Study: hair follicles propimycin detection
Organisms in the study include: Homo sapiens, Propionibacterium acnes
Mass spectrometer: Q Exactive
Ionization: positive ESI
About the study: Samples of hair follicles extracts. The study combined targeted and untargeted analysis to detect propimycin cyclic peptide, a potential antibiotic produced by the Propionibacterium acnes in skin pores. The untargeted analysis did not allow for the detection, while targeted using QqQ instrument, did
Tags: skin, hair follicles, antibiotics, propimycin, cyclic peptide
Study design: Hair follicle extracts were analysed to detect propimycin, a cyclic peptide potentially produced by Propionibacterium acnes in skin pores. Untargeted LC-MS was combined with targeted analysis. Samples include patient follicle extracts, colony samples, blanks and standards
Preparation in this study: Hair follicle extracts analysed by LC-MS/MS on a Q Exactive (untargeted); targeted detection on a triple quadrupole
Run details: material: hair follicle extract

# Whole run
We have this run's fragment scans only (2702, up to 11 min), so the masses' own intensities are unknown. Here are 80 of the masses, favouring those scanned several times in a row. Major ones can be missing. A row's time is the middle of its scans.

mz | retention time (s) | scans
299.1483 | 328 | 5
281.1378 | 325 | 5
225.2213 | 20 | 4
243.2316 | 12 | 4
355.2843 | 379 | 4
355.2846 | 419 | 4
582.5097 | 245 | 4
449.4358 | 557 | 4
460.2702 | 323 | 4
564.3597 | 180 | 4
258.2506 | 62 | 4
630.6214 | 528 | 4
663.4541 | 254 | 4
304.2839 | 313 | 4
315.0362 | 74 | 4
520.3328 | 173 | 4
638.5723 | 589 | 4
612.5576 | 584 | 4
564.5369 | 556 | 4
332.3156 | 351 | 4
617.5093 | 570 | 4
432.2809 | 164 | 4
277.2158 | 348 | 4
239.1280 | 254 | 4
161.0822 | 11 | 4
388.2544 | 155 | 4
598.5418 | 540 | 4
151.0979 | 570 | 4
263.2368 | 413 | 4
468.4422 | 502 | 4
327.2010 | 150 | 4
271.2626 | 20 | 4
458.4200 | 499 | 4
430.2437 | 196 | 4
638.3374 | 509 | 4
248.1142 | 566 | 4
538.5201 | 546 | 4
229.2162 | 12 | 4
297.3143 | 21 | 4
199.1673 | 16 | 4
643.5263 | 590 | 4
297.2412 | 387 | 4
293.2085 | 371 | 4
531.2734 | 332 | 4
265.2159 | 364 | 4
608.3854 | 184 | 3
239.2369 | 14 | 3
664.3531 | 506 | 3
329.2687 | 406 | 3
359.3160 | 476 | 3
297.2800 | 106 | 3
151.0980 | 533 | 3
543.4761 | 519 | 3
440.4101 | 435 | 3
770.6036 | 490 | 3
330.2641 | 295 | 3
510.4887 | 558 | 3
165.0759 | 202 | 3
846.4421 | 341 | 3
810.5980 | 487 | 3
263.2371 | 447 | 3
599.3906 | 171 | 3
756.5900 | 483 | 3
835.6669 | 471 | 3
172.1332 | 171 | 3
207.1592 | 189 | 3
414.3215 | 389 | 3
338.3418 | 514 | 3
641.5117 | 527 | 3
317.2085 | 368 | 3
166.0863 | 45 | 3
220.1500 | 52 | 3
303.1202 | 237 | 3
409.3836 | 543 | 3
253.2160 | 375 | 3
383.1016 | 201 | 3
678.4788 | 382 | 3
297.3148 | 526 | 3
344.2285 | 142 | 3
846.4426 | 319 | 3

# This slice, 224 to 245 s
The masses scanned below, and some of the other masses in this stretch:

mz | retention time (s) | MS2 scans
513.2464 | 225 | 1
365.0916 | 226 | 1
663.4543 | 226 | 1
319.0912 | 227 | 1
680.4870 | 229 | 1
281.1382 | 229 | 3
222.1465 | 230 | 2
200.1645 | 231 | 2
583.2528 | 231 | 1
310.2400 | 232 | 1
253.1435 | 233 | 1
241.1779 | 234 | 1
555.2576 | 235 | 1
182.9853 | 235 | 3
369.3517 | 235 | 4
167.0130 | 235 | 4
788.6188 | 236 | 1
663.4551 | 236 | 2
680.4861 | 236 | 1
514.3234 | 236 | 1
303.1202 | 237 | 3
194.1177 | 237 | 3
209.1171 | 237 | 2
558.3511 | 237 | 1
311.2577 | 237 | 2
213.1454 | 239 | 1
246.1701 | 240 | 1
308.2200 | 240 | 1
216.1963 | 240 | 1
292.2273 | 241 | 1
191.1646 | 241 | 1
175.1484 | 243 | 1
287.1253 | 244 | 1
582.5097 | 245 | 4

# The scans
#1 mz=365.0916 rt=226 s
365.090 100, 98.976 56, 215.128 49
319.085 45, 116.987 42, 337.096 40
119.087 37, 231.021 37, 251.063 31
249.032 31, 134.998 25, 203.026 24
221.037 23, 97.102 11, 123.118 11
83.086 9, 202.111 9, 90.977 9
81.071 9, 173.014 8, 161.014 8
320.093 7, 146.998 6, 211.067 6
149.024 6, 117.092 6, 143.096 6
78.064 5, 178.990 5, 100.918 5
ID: Mass differences fit CO to 337.096. Small ions: 117.092 C6H13O2+, 83.086 C6H11+, 81.071 C6H9+. No formula scored well. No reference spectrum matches.

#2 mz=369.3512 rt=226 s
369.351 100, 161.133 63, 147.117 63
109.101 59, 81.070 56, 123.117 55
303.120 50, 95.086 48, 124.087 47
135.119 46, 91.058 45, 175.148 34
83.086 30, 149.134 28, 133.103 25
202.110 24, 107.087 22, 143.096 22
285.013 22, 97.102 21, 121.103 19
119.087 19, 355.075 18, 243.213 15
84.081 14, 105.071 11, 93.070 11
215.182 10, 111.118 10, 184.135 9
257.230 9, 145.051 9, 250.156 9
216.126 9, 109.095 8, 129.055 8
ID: Small ions: 161.133 C12H17+, 147.117 C11H15+, 129.055 C6H9O3+, 111.118 C8H15+, 109.101 C8H13+, 97.102 C7H13+, 95.086 C7H11+, 93.070 C7H9+, 84.081 C5H10N+, 83.086 C6H11+, 81.070 C6H9+. Often a marker: 84.081 (lysine or pipecolate immonium); isomers are possible. No formula scored well. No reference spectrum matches.

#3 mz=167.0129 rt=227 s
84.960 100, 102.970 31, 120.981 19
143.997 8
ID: Reads as inorganic or metal-containing ion. Confidence 0.80.

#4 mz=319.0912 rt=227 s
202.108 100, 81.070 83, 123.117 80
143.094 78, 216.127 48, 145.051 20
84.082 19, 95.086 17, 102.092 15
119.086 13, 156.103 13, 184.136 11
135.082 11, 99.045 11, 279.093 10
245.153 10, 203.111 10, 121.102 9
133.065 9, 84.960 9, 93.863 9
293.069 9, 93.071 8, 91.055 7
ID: Small ions: 119.086 C9H11+, 99.045 C5H7O2+, 95.086 C7H11+, 93.071 C7H9+, 91.055 C7H7+, 84.082 C5H10N+, 81.070 C6H9+. Often a marker: 84.082 (lysine or pipecolate immonium); isomers are possible. No formula scored well. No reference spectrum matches.

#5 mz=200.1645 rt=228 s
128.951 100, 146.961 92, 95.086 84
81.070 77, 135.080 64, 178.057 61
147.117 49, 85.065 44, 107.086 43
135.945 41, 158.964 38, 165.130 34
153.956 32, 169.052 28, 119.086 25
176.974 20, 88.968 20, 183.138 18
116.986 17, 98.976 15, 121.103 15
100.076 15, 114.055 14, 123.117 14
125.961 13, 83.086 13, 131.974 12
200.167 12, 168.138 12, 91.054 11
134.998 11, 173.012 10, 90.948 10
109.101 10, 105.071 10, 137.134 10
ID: Ion formula C11H22NO2+; adduct and structure open. Some main peaks are unassigned, so the spectrum may be mixed.

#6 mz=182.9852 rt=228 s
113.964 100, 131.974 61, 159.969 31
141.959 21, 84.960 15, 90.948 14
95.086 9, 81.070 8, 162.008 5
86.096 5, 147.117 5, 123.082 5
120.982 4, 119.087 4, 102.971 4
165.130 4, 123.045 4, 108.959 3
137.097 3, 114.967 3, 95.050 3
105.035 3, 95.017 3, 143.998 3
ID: Reads as inorganic or metal-containing ion. Confidence 0.80.

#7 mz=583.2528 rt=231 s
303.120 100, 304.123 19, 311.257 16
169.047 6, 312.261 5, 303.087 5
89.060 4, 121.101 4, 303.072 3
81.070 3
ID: Ion formula C30H40NaO10+; adduct and structure open. Confidence 0.98.
Annotated peaks: 169.047: C6H10NaO4+; 303.087: C16H15O6+; 303.120: C15H20NaO5+

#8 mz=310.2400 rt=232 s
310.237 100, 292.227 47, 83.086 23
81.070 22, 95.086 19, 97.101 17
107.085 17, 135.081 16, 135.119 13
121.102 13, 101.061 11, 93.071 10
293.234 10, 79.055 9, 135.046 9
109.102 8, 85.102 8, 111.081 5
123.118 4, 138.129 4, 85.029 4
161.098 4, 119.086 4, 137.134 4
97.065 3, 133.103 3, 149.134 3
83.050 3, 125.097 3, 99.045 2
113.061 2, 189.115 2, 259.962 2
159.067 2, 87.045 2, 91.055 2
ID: Small ions: 119.086 C9H11+, 113.061 C6H9O2+, 111.081 C7H11O+, 107.085 C8H11+, 99.045 C5H7O2+, 97.101 C7H13+, 97.065 C6H9O+, 95.086 C7H11+, 85.029 C4H5O2+, 83.086 C6H11+, 83.050 C5H7O+, 81.070 C6H9+, 79.055 C6H7+. No formula scored well. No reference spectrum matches.

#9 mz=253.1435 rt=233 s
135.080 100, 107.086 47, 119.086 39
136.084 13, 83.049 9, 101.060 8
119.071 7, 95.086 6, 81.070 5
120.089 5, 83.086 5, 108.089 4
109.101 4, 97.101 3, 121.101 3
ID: C14H21O4+; most likely C14H20O4 as [M+H]+. No structure assigned. Confidence 0.91. Class: Benzene and substituted derivatives.
Annotated peaks: 81.070: C6H9+; 83.049: C5H7O+; 83.086: C6H11+; 95.086: C7H11+; 101.060: C5H9O2+; 107.086: C8H11+; 109.101: C8H13+; 119.071: C5H11O3+; 119.086: C9H11+; 135.080: C9H11O+
Possible structures for C14H20O4 [M+H]+ (probability): Cc1ccc(C2OCC(CO)(CO)CO2)cc1C (0.26); none of these (0.74)

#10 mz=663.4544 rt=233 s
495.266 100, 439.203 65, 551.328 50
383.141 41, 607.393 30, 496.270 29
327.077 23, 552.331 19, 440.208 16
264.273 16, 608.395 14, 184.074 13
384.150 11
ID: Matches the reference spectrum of Tris(2,4-di-tert-butylphenyl)phosphate. Formula C42H63O4P, ion [M+H]+, structure CC(C)(C)c1ccc(OP(=O)(Oc2ccc(C(C)(C)C)cc2C(C)(C)C)Oc2ccc(C(C)(C)C)cc2C(C)(C)C)c(C(C)(C)C)c1.
Annotated peaks: 327.077: C18H16O4P+; 383.141: C22H24O4P+; 384.150: C22H25O4P+•; 439.203: C26H32O4P+; 495.266: C30H40O4P+; 551.328: C34H48O4P+; 607.393: C38H56O4P+ (C4H8 lost)

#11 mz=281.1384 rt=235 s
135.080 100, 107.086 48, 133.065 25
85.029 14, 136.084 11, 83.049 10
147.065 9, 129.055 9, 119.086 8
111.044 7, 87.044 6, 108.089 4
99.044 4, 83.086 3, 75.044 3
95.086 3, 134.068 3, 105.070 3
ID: Ion formula C15H21O5+; adduct and structure open. Confidence 0.99.
Annotated peaks: 83.049: C5H7O+; 85.029: C4H5O2+; 87.044: C4H7O2+; 99.044: C5H7O2+; 107.086: C8H11+; 111.044: C6H7O2+; 119.086: C9H11+; 129.055: C6H9O3+; 133.065: C9H9O+; 135.080: C9H11O+; 147.065: C6H11O4+
Possible structures for C15H22O6 [M+H-H2O]+ (probability): Cc1ccc(C2OC(CO)C(O)C(C(O)CO)O2)cc1C (0.09); Cc1ccc(C2OCC(O)C(C(O)C(O)CO)O2)c(C)c1 (0.05); none of these (0.86)

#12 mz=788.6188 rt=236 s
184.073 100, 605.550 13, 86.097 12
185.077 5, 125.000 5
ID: Lipid: PC 36:1 (C44H86NO8P, [M+H]+).
Annotated peaks: 86.097: C5H12N+; 125.000: C2H6O4P+; 184.073: C5H15NO4P+; 605.550: C39H73O4+

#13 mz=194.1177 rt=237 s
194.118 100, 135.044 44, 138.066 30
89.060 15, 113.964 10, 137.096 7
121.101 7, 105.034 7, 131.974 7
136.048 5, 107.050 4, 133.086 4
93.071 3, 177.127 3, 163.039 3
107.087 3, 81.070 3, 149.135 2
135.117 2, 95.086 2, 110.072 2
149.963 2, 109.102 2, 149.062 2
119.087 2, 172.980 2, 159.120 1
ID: Ion formula C11H16NO2+; adduct and structure open. Confidence 0.99.
Annotated peaks: 81.070: C6H9+; 95.086: C7H11+ (C4H5NO2 lost); 105.034: C7H5O+ (C4H11NO lost); 135.044: C8H7O2+ (C3H9N lost); 137.096: C9H13O+ (C2H3NO lost); 194.118: C11H16NO2+ precursor

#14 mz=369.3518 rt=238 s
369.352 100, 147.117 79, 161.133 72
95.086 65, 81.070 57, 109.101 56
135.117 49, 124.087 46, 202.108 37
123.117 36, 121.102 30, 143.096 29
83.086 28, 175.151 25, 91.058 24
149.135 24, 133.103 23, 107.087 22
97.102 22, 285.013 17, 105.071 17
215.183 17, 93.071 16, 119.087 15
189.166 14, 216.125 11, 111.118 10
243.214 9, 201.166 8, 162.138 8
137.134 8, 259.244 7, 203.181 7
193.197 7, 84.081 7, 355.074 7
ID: Ion formula C27H45+; adduct and structure open. Confidence 1.00.
Annotated peaks: 81.070: C6H9+; 83.086: C6H11+; 93.071: C7H9+; 95.086: C7H11+; 97.102: C7H13+; 109.101: C8H13+; 147.117: C11H15+; 161.133: C12H17+; 369.352: C27H45+ precursor
Possible structures for C27H48O2 [M+H-2H2O]+ (probability): 5-beta-cholestan-3-beta,6-beta-diol, CC(C)CCCC(C)C1CCC2C3CC(O)C4CC(O)CCC4(C)C3CCC12C (0.14); none of these (0.86)

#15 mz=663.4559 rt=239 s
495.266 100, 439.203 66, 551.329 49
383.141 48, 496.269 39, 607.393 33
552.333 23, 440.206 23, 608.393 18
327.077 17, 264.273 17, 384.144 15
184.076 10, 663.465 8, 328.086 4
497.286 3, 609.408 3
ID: Neutral formula C42H63O4P ([M+H]+); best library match Tris(2,4-di-tert-butylphenyl)phosphate, SMILES CC(C)(C)c1ccc(OP(=O)(Oc2ccc(C(C)(C)C)cc2C(C)(C)C)Oc2ccc(C(C)(C)C)cc2C(C)(C)C)c(C(C)(C)C)c1.
Annotated peaks: 327.077: C18H16O4P+; 383.141: C22H24O4P+; 439.203: C26H32O4P+; 495.266: C30H40O4P+; 551.329: C34H48O4P+; 607.393: C38H56O4P+ (C4H8 lost)

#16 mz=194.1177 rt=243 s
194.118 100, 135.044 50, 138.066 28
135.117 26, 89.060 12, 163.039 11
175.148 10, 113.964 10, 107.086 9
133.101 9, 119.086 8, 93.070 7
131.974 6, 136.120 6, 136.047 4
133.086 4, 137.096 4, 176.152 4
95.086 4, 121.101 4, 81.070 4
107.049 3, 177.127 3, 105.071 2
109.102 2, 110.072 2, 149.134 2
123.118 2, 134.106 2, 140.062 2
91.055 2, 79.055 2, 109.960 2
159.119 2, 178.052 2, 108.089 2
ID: Ion formula C11H16NO2+; adduct and structure open. Confidence 0.93.
Annotated peaks: 81.070: C6H9+; 93.070: C7H9+; 95.086: C7H11+ (C4H5NO2 lost); 107.049: C7H7O+ (C4H9NO lost); 107.086: C8H11+ (C3H5NO2 lost); 119.086: C9H11+ (C2H5NO2 lost); 133.101: C10H13+ (CH3NO2 lost); 135.044: C8H7O2+ (C3H9N lost); 137.096: C9H13O+ (C2H3NO lost); 194.118: C11H16NO2+ precursor

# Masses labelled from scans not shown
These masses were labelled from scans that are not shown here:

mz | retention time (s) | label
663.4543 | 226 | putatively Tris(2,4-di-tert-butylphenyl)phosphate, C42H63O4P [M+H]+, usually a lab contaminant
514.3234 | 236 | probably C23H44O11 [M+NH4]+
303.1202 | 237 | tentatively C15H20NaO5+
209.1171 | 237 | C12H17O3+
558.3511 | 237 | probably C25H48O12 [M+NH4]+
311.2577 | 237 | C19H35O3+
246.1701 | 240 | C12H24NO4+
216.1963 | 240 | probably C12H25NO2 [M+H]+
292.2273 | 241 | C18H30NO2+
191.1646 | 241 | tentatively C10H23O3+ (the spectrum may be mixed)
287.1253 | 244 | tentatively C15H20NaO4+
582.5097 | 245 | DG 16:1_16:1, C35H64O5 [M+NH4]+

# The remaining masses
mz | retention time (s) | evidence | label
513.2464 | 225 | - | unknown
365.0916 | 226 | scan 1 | unknown
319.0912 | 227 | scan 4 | unknown
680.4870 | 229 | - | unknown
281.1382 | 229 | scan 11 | C15H21O5+
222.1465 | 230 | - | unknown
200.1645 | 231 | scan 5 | probably C11H22NO2+ (the spectrum may be mixed)
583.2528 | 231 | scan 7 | C30H40NaO10+
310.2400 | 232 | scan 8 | unknown
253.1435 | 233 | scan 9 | probably C14H20O4 [M+H]+
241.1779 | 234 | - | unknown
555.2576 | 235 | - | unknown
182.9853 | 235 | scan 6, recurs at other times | probably an inorganic or metal-containing ion (perhaps background, or a peak's tail)
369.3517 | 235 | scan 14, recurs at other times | C27H45+ (perhaps background, or a peak's tail)
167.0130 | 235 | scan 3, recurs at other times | probably an inorganic or metal-containing ion (perhaps background, or a peak's tail)
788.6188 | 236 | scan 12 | PC 36:1, C44H86NO8P [M+H]+
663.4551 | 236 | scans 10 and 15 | putatively Tris(2,4-di-tert-butylphenyl)phosphate, C42H63O4P [M+H]+, usually a lab contaminant
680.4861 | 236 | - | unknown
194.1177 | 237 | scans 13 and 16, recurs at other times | C11H16NO2+ (perhaps background, or a peak's tail)
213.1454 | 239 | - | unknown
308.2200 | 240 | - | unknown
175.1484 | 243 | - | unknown